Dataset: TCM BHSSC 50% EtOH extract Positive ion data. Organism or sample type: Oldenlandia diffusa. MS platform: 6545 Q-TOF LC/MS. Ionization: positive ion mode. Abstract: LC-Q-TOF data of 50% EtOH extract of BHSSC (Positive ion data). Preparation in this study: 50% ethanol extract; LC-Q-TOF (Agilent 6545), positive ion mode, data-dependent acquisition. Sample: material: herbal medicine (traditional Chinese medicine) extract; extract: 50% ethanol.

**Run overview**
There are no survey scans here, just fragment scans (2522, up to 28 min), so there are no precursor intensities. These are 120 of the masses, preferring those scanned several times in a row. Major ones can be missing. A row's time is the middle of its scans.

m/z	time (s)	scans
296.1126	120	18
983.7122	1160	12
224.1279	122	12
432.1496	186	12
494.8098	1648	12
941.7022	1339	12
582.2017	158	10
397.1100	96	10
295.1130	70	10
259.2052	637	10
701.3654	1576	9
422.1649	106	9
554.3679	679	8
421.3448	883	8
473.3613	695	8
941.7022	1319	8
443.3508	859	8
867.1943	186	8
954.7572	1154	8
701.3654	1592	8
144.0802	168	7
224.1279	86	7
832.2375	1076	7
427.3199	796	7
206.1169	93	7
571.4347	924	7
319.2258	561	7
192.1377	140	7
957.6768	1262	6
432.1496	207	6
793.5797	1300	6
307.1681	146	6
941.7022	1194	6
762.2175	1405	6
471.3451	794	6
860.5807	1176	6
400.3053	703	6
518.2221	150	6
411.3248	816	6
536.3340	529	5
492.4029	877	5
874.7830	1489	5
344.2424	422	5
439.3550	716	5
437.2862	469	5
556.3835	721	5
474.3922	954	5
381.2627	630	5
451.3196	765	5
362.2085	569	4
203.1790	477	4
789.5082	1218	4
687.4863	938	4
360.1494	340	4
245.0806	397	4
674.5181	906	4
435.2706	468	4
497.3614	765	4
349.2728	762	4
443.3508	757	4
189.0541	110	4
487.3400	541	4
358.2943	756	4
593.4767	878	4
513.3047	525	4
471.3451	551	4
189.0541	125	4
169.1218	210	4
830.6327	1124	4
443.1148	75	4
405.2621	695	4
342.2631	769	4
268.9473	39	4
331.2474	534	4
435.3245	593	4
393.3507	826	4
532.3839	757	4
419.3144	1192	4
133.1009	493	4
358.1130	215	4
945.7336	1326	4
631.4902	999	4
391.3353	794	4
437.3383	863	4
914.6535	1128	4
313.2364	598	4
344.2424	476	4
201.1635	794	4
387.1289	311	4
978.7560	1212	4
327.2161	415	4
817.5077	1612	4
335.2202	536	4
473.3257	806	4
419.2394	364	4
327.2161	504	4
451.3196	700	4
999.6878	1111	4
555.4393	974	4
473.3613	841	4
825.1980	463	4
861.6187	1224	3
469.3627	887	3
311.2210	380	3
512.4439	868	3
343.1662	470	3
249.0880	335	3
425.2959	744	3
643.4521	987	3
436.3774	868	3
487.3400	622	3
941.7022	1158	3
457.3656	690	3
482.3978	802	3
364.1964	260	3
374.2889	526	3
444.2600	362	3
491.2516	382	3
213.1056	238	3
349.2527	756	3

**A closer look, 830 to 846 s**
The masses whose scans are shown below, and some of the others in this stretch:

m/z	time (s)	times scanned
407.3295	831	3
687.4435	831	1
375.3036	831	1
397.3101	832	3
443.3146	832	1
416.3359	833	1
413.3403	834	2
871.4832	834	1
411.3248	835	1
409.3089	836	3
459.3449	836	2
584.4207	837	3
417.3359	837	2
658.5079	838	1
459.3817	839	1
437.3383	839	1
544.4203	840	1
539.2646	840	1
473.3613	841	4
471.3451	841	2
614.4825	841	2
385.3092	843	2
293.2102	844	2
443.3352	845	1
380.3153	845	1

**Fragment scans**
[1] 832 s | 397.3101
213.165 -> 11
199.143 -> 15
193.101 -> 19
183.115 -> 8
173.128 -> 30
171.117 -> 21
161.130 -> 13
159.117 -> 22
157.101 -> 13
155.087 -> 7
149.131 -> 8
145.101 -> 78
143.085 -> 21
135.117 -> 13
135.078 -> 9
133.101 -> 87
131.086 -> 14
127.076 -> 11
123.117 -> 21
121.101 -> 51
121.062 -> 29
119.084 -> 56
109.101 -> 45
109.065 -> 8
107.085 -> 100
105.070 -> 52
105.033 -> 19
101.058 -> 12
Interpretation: Ion formula C27H41O2+; adduct and structure open.
Peak assignments: 101.058 = C5H9O2+; 105.033 = C7H5O+; 105.070 = C8H9+; 107.085 = C8H11+; 109.065 = C7H9O+; 109.101 = C8H13+; 119.084 = C9H11+; 123.117 = C9H15+; 127.076 = C7H11O2+; 131.086 = C10H11+; 135.117 = C10H15+; 143.085 = C11H11+; 145.101 = C11H13+; 149.131 = C11H17+; 157.101 = C12H13+; 159.117 = C12H15+; 171.117 = C13H15+; 183.115 = C14H15+; 193.101 = C15H13+; 213.165 = C16H21+

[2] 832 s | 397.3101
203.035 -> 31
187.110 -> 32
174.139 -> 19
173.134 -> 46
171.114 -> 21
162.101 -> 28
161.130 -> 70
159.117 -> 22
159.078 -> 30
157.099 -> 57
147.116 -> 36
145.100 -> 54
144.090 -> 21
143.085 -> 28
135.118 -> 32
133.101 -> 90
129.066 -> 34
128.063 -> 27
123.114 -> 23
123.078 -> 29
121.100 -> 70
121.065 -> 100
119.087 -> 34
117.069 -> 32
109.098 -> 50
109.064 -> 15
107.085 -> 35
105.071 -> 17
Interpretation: Ion formula C27H41O2+; adduct and structure open.

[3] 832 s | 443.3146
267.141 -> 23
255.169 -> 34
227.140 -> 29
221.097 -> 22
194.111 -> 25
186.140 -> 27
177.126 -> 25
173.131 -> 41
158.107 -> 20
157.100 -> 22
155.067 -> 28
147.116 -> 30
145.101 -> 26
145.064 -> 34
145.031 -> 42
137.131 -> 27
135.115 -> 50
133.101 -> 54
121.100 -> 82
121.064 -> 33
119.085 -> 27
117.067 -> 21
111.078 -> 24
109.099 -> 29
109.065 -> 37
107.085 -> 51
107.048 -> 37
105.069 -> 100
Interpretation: Best ion formula, uncertain: C28H43O4+.
Peak assignments: 105.069 = C8H9+; 107.048 = C7H7O+; 107.085 = C8H11+; 109.065 = C7H9O+; 109.099 = C8H13+; 119.085 = C9H11+; 121.064 = C8H9O+; 137.131 = C10H17+; 145.064 = C10H9O+; 145.101 = C11H13+; 147.116 = C11H15+; 157.100 = C12H13+; 173.131 = C13H17+; 177.126 = C12H17O+; 221.097 = C16H13O+

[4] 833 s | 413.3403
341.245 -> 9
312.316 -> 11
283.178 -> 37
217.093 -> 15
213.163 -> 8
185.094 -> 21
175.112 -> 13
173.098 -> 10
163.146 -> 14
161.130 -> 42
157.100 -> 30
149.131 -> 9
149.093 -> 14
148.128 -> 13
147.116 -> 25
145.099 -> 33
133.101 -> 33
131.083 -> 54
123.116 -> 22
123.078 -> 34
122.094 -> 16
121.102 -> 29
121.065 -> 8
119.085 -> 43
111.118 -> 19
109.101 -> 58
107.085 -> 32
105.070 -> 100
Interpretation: C28H45O2+; most likely C28H44O2 as [M+H]+. No structure assigned.
Peak assignments: 105.070 = C8H9+; 107.085 = C8H11+; 109.101 = C8H13+; 119.085 = C9H11+; 121.065 = C8H9O+; 123.116 = C9H15+; 147.116 = C11H15+; 149.131 = C11H17+; 157.100 = C12H13+; 175.112 = C12H15O+; 213.163 = C16H21+; 341.245 = C23H33O2+ (loss of C5H12)

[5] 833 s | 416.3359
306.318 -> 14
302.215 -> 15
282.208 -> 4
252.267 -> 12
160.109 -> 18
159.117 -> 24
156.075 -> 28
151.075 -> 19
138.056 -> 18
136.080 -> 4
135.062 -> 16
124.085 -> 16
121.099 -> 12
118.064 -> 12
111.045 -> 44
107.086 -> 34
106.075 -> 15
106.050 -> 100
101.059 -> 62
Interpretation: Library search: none. Ranked ion formulas (unconfirmed): C23H46NO5+, score 0.70. If C23H46NO5+: fragments: 252.267 C17H34N+, 159.117 C12H15+, 151.075 C9H11O2+, 138.056 C7H8NO2+, 118.064 C8H8N+, 111.045 C6H7O2+, 107.086 C8H11+, 106.050 C3H8NO3+, 101.059 C5H9O2+.

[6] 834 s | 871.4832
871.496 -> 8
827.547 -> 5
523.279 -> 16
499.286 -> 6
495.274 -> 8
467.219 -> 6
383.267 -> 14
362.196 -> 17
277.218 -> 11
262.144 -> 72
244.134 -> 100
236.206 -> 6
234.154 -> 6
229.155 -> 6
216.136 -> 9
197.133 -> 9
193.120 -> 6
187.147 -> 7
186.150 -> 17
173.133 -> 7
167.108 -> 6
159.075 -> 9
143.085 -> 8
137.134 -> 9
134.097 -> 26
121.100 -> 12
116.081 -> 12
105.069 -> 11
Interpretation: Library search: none. No confident formula. Small ions: 134.097 C9H12N+, 105.069 C8H9+.

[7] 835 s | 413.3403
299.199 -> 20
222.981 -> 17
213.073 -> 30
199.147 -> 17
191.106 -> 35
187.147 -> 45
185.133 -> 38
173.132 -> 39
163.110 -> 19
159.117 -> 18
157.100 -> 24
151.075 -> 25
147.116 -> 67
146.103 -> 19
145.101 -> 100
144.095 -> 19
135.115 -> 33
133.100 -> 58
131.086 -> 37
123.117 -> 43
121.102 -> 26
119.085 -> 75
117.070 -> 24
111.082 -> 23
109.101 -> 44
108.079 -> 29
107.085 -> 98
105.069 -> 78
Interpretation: Best ion formula, uncertain: C28H45O2+. Likely class: Steroids and steroid derivatives.
Peak assignments: 105.069 = C8H9+; 107.085 = C8H11+; 109.101 = C8H13+; 117.070 = C9H9+; 119.085 = C9H11+; 123.117 = C9H15+; 131.086 = C10H11+; 145.101 = C11H13+; 147.116 = C11H15+; 151.075 = C9H11O2+; 157.100 = C12H13+; 159.117 = C12H15+; 163.110 = C11H15O+; 173.132 = C13H17+; 187.147 = C14H19+; 191.106 = C12H15O2+; 199.147 = C15H19+; 299.199 = C20H27O2+
Chance of each structure for C28H44O2 [M+H]+: 0.46 1alpha-hydroxyvitamin D2, C=C1C(=CC=C2CCCC3(C)C2CCC3C(C)C=CC(C)C(C)C)CC(O)CC1O; 0.19 25-hydroxyvitamin D2, C=C1CCC(O)CC1=CC=C1CCCC2(C)C1CCC2C(C)C=CC(C)C(C)(C)O; 0.35 other

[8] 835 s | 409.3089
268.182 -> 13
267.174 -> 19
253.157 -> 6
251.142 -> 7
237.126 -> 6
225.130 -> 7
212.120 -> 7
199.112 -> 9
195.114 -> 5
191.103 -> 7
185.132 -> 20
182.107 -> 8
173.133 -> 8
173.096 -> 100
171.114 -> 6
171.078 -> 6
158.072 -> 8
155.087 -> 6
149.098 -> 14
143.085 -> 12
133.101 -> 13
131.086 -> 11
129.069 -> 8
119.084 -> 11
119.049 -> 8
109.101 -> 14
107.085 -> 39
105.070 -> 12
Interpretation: Best ion formula, uncertain: C28H41O2+.
Peak assignments: 105.070 = C8H9+; 107.085 = C8H11+; 109.101 = C8H13+; 119.049 = C8H7O+; 119.084 = C9H11+; 129.069 = C10H9+; 131.086 = C10H11+; 143.085 = C11H11+; 171.078 = C12H11O+; 173.096 = C12H13O+; 173.133 = C13H17+; 185.132 = C14H17+; 199.112 = C14H15O+; 237.126 = C17H17O+; 251.142 = C18H19O+; 253.157 = C18H21O+; 267.174 = C19H23O+

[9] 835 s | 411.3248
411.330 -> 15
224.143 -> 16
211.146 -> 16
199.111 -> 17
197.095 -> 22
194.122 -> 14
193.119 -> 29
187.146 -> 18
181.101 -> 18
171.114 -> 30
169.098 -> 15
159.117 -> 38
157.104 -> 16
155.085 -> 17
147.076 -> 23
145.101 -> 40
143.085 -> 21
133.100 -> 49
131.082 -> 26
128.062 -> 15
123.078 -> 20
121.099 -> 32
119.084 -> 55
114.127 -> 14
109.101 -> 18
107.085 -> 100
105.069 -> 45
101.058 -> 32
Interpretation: Best ion formula, uncertain: C28H43O2+.
Peak assignments: 101.058 = C5H9O2+; 105.069 = C8H9+; 107.085 = C8H11+; 109.101 = C8H13+; 119.084 = C9H11+; 143.085 = C11H11+; 145.101 = C11H13+; 155.085 = C12H11+; 159.117 = C12H15+; 181.101 = C14H13+; 187.146 = C14H19+; 197.095 = C14H13O+; 199.111 = C14H15O+; 211.146 = C16H19+

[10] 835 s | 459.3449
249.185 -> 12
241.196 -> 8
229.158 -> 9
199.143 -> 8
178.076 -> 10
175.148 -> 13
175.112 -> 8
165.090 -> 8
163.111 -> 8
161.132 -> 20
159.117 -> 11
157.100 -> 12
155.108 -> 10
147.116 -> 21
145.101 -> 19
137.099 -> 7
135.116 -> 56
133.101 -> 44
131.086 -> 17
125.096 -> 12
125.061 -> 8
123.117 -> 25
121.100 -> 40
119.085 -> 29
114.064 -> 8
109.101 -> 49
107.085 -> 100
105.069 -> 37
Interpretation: Best ion formula, uncertain: C29H47O4+.
Peak assignments: 105.069 = C8H9+; 107.085 = C8H11+; 109.101 = C8H13+; 119.085 = C9H11+; 123.117 = C9H15+; 125.096 = C8H13O+; 131.086 = C10H11+; 135.116 = C10H15+; 145.101 = C11H13+; 147.116 = C11H15+; 157.100 = C12H13+; 159.117 = C12H15+; 161.132 = C12H17+; 163.111 = C11H15O+; 165.090 = C10H13O2+; 175.112 = C12H15O+; 175.148 = C13H19+; 229.158 = C16H21O+; 241.196 = C18H25+; 249.185 = C16H25O2+

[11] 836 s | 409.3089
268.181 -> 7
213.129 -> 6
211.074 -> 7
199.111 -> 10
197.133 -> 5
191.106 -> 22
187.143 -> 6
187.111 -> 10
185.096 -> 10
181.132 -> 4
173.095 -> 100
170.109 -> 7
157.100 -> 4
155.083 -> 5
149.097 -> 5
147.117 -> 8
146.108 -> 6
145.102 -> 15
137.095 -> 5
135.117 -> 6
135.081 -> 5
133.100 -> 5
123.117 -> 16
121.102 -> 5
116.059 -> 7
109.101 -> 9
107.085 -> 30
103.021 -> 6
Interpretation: Best ion formula, uncertain: C28H41O2+.
Peak assignments: 107.085 = C8H11+; 109.101 = C8H13+; 123.117 = C9H15+; 135.117 = C10H15+; 137.095 = C9H13O+; 145.102 = C11H13+; 147.117 = C11H15+; 149.097 = C10H13O+; 157.100 = C12H13+; 173.095 = C12H13O+; 185.096 = C13H13O+; 187.111 = C13H15O+; 191.106 = C12H15O2+; 197.133 = C15H17+; 199.111 = C14H15O+; 211.074 = C14H11O2+

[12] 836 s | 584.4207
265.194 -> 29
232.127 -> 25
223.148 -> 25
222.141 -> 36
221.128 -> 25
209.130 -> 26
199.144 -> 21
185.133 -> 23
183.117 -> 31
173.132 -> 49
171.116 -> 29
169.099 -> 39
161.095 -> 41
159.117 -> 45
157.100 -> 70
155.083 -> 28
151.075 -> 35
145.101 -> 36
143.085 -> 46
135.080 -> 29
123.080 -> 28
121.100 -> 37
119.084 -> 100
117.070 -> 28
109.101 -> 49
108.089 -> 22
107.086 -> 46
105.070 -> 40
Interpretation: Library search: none. No confident formula. Small ions: 171.116 C13H15+, 159.117 C12H15+, 145.101 C11H13+, 143.085 C11H11+, 117.070 C9H9+, 109.101 C8H13+, 107.086 C8H11+, 105.070 C8H9+.

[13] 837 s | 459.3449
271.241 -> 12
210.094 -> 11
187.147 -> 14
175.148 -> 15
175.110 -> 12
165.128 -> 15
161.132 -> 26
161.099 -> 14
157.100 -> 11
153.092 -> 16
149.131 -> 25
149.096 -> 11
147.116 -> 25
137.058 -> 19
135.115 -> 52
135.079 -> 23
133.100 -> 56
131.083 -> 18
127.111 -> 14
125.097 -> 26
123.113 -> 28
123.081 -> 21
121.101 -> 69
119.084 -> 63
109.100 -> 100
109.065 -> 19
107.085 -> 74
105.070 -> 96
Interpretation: Best ion formula, uncertain: C29H47O4+.
Peak assignments: 105.070 = C8H9+; 107.085 = C8H11+; 109.065 = C7H9O+; 109.100 = C8H13+; 119.084 = C9H11+; 123.081 = C8H11O+; 127.111 = C8H15O+; 135.079 = C9H11O+; 135.115 = C10H15+; 137.058 = C8H9O2+; 147.116 = C11H15+; 149.096 = C10H13O+; 149.131 = C11H17+; 157.100 = C12H13+; 161.132 = C12H17+; 165.128 = C11H17O+; 175.110 = C12H15O+; 175.148 = C13H19+; 187.147 = C14H19+; 271.241 = C20H31+

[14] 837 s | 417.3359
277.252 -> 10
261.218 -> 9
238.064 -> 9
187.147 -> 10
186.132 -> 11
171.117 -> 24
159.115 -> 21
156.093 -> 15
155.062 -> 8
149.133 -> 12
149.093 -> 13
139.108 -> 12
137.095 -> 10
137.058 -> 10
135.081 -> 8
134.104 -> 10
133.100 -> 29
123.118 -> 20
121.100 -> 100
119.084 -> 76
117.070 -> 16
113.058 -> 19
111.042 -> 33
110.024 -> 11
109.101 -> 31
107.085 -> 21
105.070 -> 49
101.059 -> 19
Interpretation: C27H45O3+; most likely C27H44O3 as [M+H]+. No structure assigned.
Peak assignments: 101.059 = C5H9O2+; 105.070 = C8H9+; 107.085 = C8H11+; 109.101 = C8H13+; 111.042 = C6H7O2+; 113.058 = C6H9O2+; 117.070 = C9H9+; 119.084 = C9H11+; 123.118 = C9H15+; 135.081 = C9H11O+; 137.058 = C8H9O2+; 137.095 = C9H13O+; 149.133 = C11H17+; 159.115 = C12H15+; 171.117 = C13H15+; 187.147 = C14H19+; 277.252 = C19H33O+
Chance of each structure for C27H44O3 [M+H]+: 0.31 Calcitriol, C=C1C(=CC=C2CCCC3(C)C2CCC3C(C)CCCC(C)(C)O)CC(O)CC1O; 0.28 Secalciferol, C=C1CCC(O)CC1=CC=C1CCCC2(C)C1CCC2C(C)CCC(O)C(C)(C)O; 0.13 Tacalcitol, C=C1C(=CC=C2CCCC3(C)C2CCC3C(C)CCC(O)C(C)C)CC(O)CC1O; 0.28 other

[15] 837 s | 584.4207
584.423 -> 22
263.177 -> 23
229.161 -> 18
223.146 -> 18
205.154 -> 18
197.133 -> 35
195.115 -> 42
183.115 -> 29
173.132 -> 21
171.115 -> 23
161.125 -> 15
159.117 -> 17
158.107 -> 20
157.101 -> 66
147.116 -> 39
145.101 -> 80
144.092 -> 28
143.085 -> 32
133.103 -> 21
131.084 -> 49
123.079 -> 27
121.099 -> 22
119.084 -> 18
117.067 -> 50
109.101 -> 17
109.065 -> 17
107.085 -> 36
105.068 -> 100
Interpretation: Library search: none. No confident formula. Small ions: 173.132 C13H17+, 159.117 C12H15+, 157.101 C12H13+, 147.116 C11H15+, 145.101 C11H13+, 143.085 C11H11+, 109.101 C8H13+.

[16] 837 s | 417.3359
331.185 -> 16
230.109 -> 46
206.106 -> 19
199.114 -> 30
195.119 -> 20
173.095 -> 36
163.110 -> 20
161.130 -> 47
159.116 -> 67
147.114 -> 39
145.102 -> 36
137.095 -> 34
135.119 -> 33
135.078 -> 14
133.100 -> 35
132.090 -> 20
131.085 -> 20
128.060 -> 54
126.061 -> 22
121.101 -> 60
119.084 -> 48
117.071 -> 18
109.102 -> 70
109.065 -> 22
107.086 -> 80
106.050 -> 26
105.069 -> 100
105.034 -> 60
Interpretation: Ion formula C27H45O3+; adduct and structure open. Likely class: Steroids and steroid derivatives.
Peak assignments: 105.034 = C7H5O+; 105.069 = C8H9+; 107.086 = C8H11+; 109.065 = C7H9O+; 109.102 = C8H13+; 119.084 = C9H11+; 131.085 = C10H11+; 137.095 = C9H13O+; 145.102 = C11H13+; 159.116 = C12H15+; 163.110 = C11H15O+; 173.095 = C12H13O+
Chance of each structure for C27H44O3 [M+H]+: 0.23 Calcitriol, C=C1C(=CC=C2CCCC3(C)C2CCC3C(C)CCCC(C)(C)O)CC(O)CC1O; 0.18 Secalciferol, C=C1CCC(O)CC1=CC=C1CCCC2(C)C1CCC2C(C)CCC(O)C(C)(C)O; 0.06 Tacalcitol, C=C1C(=CC=C2CCCC3(C)C2CCC3C(C)CCC(O)C(C)C)CC(O)CC1O; 0.53 other

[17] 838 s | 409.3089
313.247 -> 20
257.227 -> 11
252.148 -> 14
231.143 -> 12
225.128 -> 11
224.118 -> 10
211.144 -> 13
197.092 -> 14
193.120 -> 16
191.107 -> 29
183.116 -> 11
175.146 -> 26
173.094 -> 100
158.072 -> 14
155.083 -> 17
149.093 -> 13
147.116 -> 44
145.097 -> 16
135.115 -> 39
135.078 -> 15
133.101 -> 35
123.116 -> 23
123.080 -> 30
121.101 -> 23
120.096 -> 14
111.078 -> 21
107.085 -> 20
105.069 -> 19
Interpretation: Best ion formula, uncertain: C28H41O2+. This scan alone may not settle the call.
Peak assignments: 105.069 = C8H9+; 107.085 = C8H11+; 123.080 = C8H11O+; 123.116 = C9H15+; 147.116 = C11H15+; 173.094 = C12H13O+; 175.146 = C13H19+; 183.116 = C14H15+; 191.107 = C12H15O2+; 193.120 = C12H17O2+; 225.128 = C16H17O+; 257.227 = C19H29+

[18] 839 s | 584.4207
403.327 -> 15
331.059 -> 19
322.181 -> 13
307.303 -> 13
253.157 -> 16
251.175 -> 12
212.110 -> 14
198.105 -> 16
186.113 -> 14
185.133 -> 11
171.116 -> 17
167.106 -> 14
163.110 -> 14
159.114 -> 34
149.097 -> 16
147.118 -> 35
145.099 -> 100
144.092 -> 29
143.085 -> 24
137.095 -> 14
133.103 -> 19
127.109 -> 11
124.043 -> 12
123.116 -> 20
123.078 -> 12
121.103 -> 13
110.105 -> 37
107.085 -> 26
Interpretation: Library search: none. No confident formula. Small ions: 171.116 C13H15+, 123.116 C9H15+.

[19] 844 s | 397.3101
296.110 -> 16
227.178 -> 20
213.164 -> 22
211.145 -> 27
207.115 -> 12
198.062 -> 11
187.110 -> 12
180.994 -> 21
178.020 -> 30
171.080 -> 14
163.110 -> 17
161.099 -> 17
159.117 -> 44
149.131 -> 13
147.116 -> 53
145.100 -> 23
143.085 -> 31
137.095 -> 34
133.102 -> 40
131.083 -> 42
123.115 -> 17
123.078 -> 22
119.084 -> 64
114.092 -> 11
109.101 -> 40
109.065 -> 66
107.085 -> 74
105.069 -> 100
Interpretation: Best ion formula, uncertain: C27H41O2+.
Peak assignments: 105.069 = C8H9+; 107.085 = C8H11+; 109.065 = C7H9O+; 109.101 = C8H13+; 119.084 = C9H11+; 123.115 = C9H15+; 137.095 = C9H13O+; 143.085 = C11H11+; 145.100 = C11H13+; 147.116 = C11H15+; 149.131 = C11H17+; 159.117 = C12H15+; 163.110 = C11H15O+; 171.080 = C12H11O+; 187.110 = C13H15O+; 207.115 = C16H15+; 213.164 = C16H21+; 227.178 = C17H23+

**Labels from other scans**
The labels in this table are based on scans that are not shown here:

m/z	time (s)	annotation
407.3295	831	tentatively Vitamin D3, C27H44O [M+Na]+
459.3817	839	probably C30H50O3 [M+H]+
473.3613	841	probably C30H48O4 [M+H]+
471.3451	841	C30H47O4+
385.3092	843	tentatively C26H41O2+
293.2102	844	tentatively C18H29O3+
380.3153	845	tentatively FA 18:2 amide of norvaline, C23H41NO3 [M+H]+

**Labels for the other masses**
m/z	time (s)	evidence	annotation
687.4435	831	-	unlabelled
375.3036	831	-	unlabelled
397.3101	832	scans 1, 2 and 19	C27H41O2+
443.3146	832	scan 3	tentatively C28H43O4+
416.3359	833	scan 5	unlabelled
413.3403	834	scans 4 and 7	probably C28H44O2 [M+H]+
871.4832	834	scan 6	unlabelled
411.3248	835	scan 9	tentatively C28H43O2+
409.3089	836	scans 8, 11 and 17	tentatively C28H41O2+
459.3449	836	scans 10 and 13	tentatively C29H47O4+
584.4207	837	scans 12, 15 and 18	unlabelled
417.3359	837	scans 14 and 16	probably C27H44O3 [M+H]+
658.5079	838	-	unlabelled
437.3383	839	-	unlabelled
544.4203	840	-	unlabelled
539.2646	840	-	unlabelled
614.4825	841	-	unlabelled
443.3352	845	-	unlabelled